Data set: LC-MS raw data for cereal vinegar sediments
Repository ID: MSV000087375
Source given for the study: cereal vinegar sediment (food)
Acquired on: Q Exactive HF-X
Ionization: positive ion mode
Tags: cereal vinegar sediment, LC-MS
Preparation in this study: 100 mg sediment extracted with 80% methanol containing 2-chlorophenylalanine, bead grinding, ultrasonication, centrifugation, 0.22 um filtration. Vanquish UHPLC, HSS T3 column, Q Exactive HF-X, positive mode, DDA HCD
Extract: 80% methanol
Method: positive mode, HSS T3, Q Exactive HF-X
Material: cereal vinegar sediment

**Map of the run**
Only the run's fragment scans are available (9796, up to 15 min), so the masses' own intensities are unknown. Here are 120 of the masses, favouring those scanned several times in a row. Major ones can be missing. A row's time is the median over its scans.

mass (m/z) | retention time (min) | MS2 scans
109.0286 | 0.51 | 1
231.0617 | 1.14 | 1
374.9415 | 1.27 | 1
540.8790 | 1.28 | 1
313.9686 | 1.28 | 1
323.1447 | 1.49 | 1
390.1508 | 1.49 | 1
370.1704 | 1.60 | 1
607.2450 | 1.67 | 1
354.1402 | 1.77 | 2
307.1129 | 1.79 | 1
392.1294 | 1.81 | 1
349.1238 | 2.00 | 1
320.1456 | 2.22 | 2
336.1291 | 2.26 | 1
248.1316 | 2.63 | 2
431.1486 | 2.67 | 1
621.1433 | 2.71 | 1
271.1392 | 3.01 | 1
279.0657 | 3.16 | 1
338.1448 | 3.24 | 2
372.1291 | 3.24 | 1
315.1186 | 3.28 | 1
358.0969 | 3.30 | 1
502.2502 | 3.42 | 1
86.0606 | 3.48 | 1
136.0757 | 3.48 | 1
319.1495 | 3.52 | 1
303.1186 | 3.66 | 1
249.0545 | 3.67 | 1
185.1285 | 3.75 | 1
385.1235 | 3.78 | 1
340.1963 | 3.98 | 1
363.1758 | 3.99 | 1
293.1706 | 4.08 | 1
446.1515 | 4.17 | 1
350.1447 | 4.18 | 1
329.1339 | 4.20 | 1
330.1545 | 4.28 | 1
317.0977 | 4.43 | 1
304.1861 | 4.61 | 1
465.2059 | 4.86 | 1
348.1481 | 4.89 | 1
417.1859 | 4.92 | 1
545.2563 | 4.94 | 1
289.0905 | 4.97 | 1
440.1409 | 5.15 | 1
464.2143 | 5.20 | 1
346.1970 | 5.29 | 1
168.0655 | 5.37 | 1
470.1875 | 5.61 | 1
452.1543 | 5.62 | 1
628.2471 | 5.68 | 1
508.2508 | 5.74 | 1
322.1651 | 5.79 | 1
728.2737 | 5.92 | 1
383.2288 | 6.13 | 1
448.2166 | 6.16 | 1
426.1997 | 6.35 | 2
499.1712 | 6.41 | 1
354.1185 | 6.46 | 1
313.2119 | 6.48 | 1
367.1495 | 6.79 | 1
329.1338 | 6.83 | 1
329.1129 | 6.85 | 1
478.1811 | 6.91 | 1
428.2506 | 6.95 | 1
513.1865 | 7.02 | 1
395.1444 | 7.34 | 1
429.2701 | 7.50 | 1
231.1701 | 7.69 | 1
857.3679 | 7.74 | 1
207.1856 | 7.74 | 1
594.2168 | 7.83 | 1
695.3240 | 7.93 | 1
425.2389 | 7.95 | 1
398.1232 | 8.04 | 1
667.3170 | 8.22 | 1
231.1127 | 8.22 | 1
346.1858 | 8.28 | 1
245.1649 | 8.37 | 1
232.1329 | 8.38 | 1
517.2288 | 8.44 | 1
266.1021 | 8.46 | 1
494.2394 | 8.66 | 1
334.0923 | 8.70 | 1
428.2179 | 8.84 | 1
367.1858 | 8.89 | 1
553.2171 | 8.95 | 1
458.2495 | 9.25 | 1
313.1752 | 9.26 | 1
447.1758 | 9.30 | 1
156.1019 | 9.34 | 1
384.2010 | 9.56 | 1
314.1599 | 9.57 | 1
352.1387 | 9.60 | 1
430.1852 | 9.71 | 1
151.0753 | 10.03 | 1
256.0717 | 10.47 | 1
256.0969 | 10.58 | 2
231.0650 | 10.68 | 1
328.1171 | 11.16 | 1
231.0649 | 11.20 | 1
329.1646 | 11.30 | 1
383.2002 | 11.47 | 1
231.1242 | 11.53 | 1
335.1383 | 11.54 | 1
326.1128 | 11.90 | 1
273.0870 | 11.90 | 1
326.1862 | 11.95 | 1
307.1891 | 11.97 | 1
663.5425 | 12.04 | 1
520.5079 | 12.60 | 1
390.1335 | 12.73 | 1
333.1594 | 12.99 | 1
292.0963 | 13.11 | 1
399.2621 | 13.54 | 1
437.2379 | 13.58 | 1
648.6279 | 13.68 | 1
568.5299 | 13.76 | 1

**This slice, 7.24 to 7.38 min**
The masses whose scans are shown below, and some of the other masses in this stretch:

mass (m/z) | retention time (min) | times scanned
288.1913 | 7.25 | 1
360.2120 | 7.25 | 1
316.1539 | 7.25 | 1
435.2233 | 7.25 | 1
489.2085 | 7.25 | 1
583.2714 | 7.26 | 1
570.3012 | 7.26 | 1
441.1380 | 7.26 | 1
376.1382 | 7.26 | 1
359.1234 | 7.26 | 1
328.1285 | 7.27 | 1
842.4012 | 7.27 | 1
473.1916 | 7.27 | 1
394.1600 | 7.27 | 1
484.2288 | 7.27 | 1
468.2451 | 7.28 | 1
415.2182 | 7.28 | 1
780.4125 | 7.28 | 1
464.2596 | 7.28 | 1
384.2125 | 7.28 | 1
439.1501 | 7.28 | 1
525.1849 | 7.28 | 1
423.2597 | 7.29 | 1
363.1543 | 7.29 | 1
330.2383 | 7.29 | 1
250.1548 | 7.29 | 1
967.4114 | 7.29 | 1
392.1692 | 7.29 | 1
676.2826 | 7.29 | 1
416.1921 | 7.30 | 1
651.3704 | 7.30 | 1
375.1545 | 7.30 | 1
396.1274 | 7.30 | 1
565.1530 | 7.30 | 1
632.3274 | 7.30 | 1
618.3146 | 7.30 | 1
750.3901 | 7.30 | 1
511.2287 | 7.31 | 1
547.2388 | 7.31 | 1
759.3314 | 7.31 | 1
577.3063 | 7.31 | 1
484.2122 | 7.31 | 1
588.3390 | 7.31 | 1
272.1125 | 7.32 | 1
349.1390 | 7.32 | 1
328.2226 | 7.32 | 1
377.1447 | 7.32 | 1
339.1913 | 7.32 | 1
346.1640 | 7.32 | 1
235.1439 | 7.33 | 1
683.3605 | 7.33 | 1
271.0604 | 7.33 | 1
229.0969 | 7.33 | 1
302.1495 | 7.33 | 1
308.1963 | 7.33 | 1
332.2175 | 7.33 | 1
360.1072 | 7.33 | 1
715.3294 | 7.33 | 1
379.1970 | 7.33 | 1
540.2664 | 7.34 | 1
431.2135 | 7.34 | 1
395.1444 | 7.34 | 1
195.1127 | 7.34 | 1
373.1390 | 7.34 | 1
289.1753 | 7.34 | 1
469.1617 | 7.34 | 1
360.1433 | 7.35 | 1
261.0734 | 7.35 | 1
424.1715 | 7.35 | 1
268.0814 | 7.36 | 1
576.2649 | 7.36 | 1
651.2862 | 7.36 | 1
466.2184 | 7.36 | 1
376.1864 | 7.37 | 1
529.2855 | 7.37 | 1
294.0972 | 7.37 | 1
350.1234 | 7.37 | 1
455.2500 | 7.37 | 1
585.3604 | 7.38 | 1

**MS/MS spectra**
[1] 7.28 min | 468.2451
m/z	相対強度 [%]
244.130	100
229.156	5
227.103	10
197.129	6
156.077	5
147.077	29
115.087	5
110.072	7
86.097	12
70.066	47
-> Ion C21H34N5O7+, likely [M+H]+ of C21H33N5O7; structure open. Likely class: Polypeptides.
Candidates for C21H33N5O7 [M+H]+, with the chance of each:
  0.13 CCC(C)C(NC(=O)C1CCC(=O)N1)C(=O)N1CCCC1C(=O)NC(CCC(N)=O)C(=O)O (in silico)
  0.05 CC(C)CC(NC(=O)C1CCC(=O)N1)C(=O)N1CCCC1C(=O)NC(CCC(N)=O)C(=O)O (in silico)
  0.82 something else

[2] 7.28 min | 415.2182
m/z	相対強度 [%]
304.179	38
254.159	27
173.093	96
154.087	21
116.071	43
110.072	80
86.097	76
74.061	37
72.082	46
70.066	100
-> Fragments with one fitting formula: 173.093 C7H13N2O3+, 110.072 C5H8N3+, 86.097 C5H12N+, 72.082 C4H10N+, 70.066 C4H8N+. Often a marker: 110.072 (histidine immonium), 86.097 (leucine or isoleucine immonium), 70.066 (proline immonium); isomers are possible. Candidate ion formulas, none certain: C18H31N4O7+ 0.18.

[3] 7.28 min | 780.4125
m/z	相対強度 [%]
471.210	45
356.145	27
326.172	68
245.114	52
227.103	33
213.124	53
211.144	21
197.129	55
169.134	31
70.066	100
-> Ion C36H58N7O12+, likely [M+H]+ of C36H57N7O12; structure open. Likely class: Polypeptides.

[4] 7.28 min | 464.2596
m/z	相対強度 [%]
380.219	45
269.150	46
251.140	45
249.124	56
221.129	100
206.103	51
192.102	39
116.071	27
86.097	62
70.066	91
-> Fragments with one fitting formula: 116.071 C5H10NO2+, 86.097 C5H12N+, 70.066 C4H8N+. Often a marker: 86.097 (leucine or isoleucine immonium), 70.066 (proline immonium); isomers are possible. Candidate ion formulas, none certain: C20H38N3O9+ 0.11.

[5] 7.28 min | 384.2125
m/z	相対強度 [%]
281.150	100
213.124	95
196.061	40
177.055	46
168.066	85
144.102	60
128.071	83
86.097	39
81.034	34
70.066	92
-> Ion C18H30N3O6+, likely [M+H]+ of C18H29N3O6; structure open.

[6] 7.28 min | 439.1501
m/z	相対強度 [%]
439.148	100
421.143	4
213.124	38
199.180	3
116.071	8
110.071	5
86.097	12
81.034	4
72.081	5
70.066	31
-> Fragments with one fitting formula: 116.071 C5H10NO2+, 110.071 C5H8N3+, 86.097 C5H12N+, 72.081 C4H10N+, 70.066 C4H8N+. Often a marker: 86.097 (leucine or isoleucine immonium), 70.066 (proline immonium); isomers are possible.

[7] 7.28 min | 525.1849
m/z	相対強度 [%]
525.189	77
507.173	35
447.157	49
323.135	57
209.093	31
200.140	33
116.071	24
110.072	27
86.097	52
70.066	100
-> Fragments with one fitting formula: 116.071 C5H10NO2+, 110.072 C5H8N3+, 86.097 C5H12N+, 70.066 C4H8N+. Often a marker: 110.072 (histidine immonium), 86.097 (leucine or isoleucine immonium), 70.066 (proline immonium); isomers are possible.

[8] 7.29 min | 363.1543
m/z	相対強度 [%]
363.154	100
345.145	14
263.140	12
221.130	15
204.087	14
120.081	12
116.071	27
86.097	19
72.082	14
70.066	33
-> Losses from the precursor: H2O to 345.145. Fragments with one fitting formula: 120.081 C8H10N+, 116.071 C5H10NO2+, 86.097 C5H12N+, 72.082 C4H10N+, 70.066 C4H8N+. Often a marker: 120.081 (phenylalanine immonium), 86.097 (leucine or isoleucine immonium), 70.066 (proline immonium); isomers are possible.

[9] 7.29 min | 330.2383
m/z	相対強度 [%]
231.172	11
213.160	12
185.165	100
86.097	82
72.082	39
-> Ion C16H32N3O4+, likely [M+H]+ of C16H31N3O4; structure open.
Candidates for C16H31N3O4 [M+H]+, with the chance of each:
  0.11 Leu-Val-Val, CC(C)CC(N)C(=O)NC(C(=O)NC(C(=O)O)C(C)C)C(C)C
  0.05 Ile-Val-Val, CCC(C)C(N)C(=O)NC(C(=O)NC(C(=O)O)C(C)C)C(C)C
  0.05 Val-Ile-Val, CCC(C)C(NC(=O)C(N)C(C)C)C(=O)NC(C(=O)O)C(C)C
  0.03 Val-Leu-Val, CC(C)CC(NC(=O)C(N)C(C)C)C(=O)NC(C(=O)O)C(C)C
  0.76 something else

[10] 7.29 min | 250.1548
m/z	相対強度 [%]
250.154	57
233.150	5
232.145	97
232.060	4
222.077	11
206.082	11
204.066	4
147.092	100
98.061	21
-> Losses from the precursor: H2O to 232.145. Fragments with one fitting formula: 147.092 C9H11N2+, 98.061 C5H8NO+. Candidate ion formulas, none certain: C13H20N3O2+ 0.93. Top candidate: [M+H]+ of C13H19N3O2.

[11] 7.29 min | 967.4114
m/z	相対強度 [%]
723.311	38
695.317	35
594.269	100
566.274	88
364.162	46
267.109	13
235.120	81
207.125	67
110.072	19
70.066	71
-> Fragments with one fitting formula: 110.072 C5H8N3+, 70.066 C4H8N+. Often a marker: 110.072 (histidine immonium), 70.066 (proline immonium); isomers are possible.

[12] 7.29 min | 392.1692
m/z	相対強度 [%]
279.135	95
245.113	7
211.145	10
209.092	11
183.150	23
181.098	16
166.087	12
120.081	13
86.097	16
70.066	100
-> Fragments with one fitting formula: 120.081 C8H10N+, 86.097 C5H12N+, 70.066 C4H8N+. Often a marker: 86.097 (leucine or isoleucine immonium), 70.066 (proline immonium); isomers are possible.

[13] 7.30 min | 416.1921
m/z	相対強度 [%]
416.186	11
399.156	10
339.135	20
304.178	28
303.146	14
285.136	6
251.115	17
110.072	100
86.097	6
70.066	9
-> Ion C20H26N5O5+, likely [M+H]+ of C20H25N5O5; structure open.

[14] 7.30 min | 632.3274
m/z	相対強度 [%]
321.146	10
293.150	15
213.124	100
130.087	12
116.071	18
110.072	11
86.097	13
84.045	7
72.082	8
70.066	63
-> Ion C31H46N5O9+, likely [M+H]+ of C31H45N5O9; structure open.

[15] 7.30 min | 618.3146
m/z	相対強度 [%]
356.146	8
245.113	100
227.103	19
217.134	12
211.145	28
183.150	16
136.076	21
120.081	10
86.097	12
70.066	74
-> Best ion formula, uncertain: C29H42N7O8+. The selected precursor is its M+2 isotope peak.

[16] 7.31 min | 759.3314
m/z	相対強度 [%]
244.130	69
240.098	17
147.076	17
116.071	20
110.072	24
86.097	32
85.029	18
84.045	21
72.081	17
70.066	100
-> Fragments with one fitting formula: 116.071 C5H10NO2+, 110.072 C5H8N3+, 86.097 C5H12N+, 84.045 C4H6NO+, 70.066 C4H8N+. Often a marker: 110.072 (histidine immonium), 86.097 (leucine or isoleucine immonium), 84.045 (glutamate or glutamine fragment); isomers are possible.

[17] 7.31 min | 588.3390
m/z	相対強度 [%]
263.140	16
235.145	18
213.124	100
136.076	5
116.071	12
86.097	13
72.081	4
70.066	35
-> Composition C30H46N5O7+; not identified further. Likely class: Polypeptides.

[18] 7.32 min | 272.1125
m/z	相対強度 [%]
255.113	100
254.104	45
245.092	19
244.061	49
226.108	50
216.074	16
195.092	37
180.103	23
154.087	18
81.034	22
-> Losses from the precursor: H2O to 254.104, CH2O2 to 226.108. Best ion formula, uncertain: C12H18NO6+.

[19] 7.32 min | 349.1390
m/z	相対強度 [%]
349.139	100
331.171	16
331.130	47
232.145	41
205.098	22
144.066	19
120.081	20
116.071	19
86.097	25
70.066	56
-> Losses from the precursor: H2O to 331.130. Composition C17H21N2O6+; not identified further. A better scan would help confirm this.

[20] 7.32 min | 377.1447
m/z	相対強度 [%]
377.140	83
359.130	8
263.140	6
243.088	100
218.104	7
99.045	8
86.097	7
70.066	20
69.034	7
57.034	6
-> Level 3: C17H20N4O6 | [M+H]+ | Riboflavin or isomer | OC(CO)C(O)C(O)Cn1c2nc(=O)[nH]c(=O)c-2nc2cc(C)c(C)cc21. (Organoheterocyclic compounds > Pteridines and derivatives)

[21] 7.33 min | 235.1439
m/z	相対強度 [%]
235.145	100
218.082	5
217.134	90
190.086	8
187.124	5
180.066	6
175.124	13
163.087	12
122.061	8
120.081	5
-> Peaks explained: 217.134 C13H17N2O+, 175.124 C11H15N2+. Composition C13H19N2O2+; not identified further.

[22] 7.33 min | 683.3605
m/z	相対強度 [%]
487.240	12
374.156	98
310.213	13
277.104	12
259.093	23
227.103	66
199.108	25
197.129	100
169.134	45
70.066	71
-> Ion C31H51N6O11+, likely [M+H]+ of C31H50N6O11; structure open. Likely class: Polypeptides.

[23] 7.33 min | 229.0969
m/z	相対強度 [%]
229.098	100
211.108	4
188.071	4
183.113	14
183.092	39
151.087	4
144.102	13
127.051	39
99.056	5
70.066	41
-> Best ion formula, uncertain: C13H13N2O2+.

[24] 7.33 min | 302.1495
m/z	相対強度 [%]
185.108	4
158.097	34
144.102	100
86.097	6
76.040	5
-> Best ion formula, uncertain: C16H20N3O3+. Another ion of the same compound would help confirm this.

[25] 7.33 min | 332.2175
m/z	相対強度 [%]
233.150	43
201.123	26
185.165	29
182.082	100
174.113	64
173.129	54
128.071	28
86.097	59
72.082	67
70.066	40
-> Fragments with one fitting formula: 174.113 C8H16NO3+, 128.071 C6H10NO2+, 86.097 C5H12N+, 72.082 C4H10N+, 70.066 C4H8N+. Often a marker: 86.097 (leucine or isoleucine immonium), 70.066 (proline immonium); isomers are possible. Candidate ion formulas, none certain: C15H30N3O5+ 0.38.

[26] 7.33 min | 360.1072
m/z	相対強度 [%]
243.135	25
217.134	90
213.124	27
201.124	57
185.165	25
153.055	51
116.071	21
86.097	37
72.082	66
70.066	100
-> Fragments with one fitting formula: 153.055 C8H9O3+, 116.071 C5H10NO2+, 86.097 C5H12N+, 72.082 C4H10N+, 70.066 C4H8N+. Often a marker: 86.097 (leucine or isoleucine immonium), 70.066 (proline immonium); isomers are possible.

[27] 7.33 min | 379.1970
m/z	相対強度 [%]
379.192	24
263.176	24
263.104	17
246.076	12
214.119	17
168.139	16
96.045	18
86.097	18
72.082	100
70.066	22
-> Fragments with one fitting formula: 168.139 C10H18NO+, 96.045 C5H6NO+, 86.097 C5H12N+, 72.082 C4H10N+, 70.066 C4H8N+. Often a marker: 86.097 (leucine or isoleucine immonium), 70.066 (proline immonium); isomers are possible. Candidate ion formulas, none certain: C18H27N4O5+ 0.60. Top candidate: [M+H]+ of C18H26N4O5.

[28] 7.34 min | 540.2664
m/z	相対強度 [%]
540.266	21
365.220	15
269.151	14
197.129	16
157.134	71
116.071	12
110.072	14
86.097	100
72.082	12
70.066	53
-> Peaks explained: 157.134 C8H17N2O+, 86.097 C5H12N+. Ion C24H38N5O9+, likely [M+H]+ of C24H37N5O9; structure open.

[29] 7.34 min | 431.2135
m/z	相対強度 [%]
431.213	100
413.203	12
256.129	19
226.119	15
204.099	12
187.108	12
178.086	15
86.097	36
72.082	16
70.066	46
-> Best ion formula, uncertain: C18H31N4O8+. This spectrum alone may not be enough to confirm it.

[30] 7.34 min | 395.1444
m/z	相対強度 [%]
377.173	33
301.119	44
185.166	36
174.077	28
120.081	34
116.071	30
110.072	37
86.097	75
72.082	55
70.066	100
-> Candidate ion formulas, none certain: C18H23N2O8+ 0.89. Top candidate: [M+H]+ of C18H22N2O8. If C18H23N2O8+: fragment formulas: 301.119 C16H17N2O4+, 120.081 C8H10N+, 116.071 C5H10NO2+, 86.097 C5H12N+, 72.082 C4H10N+, 70.066 C4H8N+.

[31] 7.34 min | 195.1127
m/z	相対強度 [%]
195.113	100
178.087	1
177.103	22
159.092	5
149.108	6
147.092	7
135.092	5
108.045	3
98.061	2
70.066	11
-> Composition C10H15N2O2+; not identified further.

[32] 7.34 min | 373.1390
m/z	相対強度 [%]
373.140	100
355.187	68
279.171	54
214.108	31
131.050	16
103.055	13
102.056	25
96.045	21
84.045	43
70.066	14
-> Fragments with one fitting formula: 103.055 C8H7+, 102.056 C4H8NO2+, 96.045 C5H6NO+, 84.045 C4H6NO+, 70.066 C4H8N+. Often a marker: 84.045 (glutamate or glutamine fragment), 70.066 (proline immonium); isomers are possible.

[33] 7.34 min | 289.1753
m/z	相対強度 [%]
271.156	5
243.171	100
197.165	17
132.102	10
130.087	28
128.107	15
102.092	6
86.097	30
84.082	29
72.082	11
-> Level 3: related to the [M+H]+ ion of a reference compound, CC(C)C(NCC(=O)NC(C(=O)O)C(C)C)C(=O)O, with +CH2 (+14.0157 Da). Ion C13H25N2O5+, neutral C13H24N2O5. The formula is firmer than the structure.

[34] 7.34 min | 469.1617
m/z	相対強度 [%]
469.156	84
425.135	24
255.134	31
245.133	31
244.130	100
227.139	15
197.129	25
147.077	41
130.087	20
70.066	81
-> Fragments with one fitting formula: 147.077 C5H11N2O3+, 130.087 C6H12NO2+, 70.066 C4H8N+. Often a marker: 70.066 (proline immonium); isomers are possible. Candidate ion formulas, none certain: C25H21N6O4+ 0.08.

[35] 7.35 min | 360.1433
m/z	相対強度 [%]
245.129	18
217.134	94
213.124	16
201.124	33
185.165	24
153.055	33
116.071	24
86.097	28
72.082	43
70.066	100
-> Fragments with one fitting formula: 153.055 C8H9O3+, 116.071 C5H10NO2+, 86.097 C5H12N+, 72.082 C4H10N+, 70.066 C4H8N+. Often a marker: 86.097 (leucine or isoleucine immonium), 70.066 (proline immonium); isomers are possible.

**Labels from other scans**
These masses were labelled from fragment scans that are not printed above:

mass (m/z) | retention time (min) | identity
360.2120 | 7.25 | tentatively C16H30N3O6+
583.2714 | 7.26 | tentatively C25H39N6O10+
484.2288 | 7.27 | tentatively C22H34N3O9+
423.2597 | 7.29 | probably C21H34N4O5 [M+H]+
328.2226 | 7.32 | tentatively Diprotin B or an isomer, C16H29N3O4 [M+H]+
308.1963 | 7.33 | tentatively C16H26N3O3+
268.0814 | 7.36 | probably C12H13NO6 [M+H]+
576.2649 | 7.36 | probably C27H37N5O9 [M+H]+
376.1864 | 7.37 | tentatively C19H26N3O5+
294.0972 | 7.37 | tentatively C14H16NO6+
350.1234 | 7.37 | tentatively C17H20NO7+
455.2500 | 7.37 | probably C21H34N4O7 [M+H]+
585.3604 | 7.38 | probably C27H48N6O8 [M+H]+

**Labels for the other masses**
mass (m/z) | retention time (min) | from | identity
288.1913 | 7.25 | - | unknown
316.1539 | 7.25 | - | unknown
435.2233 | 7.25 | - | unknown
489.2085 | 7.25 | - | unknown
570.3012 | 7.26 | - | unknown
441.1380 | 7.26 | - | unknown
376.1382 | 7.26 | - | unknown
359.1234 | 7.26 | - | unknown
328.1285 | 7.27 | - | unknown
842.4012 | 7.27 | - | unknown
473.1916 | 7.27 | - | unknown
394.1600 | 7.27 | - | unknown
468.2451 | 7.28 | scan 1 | probably C21H33N5O7 [M+H]+
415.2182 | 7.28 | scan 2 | unknown
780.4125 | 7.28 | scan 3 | probably C36H57N7O12 [M+H]+
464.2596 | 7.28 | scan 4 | unknown
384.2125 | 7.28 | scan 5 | probably C18H29N3O6 [M+H]+
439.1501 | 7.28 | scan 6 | unknown
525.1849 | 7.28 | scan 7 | unknown
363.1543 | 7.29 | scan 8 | unknown
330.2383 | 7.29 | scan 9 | probably C16H31N3O4 [M+H]+
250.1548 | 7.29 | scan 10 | unknown
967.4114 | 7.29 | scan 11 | unknown
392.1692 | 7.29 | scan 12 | unknown
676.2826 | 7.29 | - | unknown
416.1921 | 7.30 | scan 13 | probably C20H25N5O5 [M+H]+
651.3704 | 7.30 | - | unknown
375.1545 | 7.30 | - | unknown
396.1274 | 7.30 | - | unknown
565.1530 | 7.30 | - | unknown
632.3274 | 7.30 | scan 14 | probably C31H45N5O9 [M+H]+
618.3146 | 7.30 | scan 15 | perhaps an isotope peak of C29H42N7O8+
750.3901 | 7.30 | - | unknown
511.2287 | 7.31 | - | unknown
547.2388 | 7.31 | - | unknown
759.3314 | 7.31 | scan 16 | unknown
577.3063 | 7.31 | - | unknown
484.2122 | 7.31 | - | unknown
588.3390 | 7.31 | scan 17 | C30H46N5O7+
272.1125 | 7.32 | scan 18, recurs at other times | tentatively C12H18NO6+ (perhaps background, or a peak's tail)
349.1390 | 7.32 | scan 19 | probably C17H21N2O6+
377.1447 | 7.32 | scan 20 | tentatively Riboflavin or an isomer, C17H20N4O6 [M+H]+
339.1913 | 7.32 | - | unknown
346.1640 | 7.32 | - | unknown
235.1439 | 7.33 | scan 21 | C13H19N2O2+
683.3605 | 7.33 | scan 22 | probably C31H50N6O11 [M+H]+
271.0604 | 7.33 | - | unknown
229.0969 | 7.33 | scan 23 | tentatively C13H13N2O2+
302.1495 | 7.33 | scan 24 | tentatively C16H20N3O3+
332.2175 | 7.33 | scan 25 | unknown
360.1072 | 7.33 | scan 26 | unknown
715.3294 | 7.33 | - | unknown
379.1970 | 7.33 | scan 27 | unknown
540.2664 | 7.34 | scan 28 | probably C24H37N5O9 [M+H]+
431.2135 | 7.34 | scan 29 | tentatively C18H31N4O8+
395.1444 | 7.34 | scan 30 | unknown
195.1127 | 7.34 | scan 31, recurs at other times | C10H15N2O2+ (perhaps background, or a peak's tail)
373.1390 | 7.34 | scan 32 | unknown
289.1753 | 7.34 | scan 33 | probably C13H24N2O5 [M+H]+
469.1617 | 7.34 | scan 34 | unknown
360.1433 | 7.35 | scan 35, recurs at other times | unknown (perhaps background, or a peak's tail)
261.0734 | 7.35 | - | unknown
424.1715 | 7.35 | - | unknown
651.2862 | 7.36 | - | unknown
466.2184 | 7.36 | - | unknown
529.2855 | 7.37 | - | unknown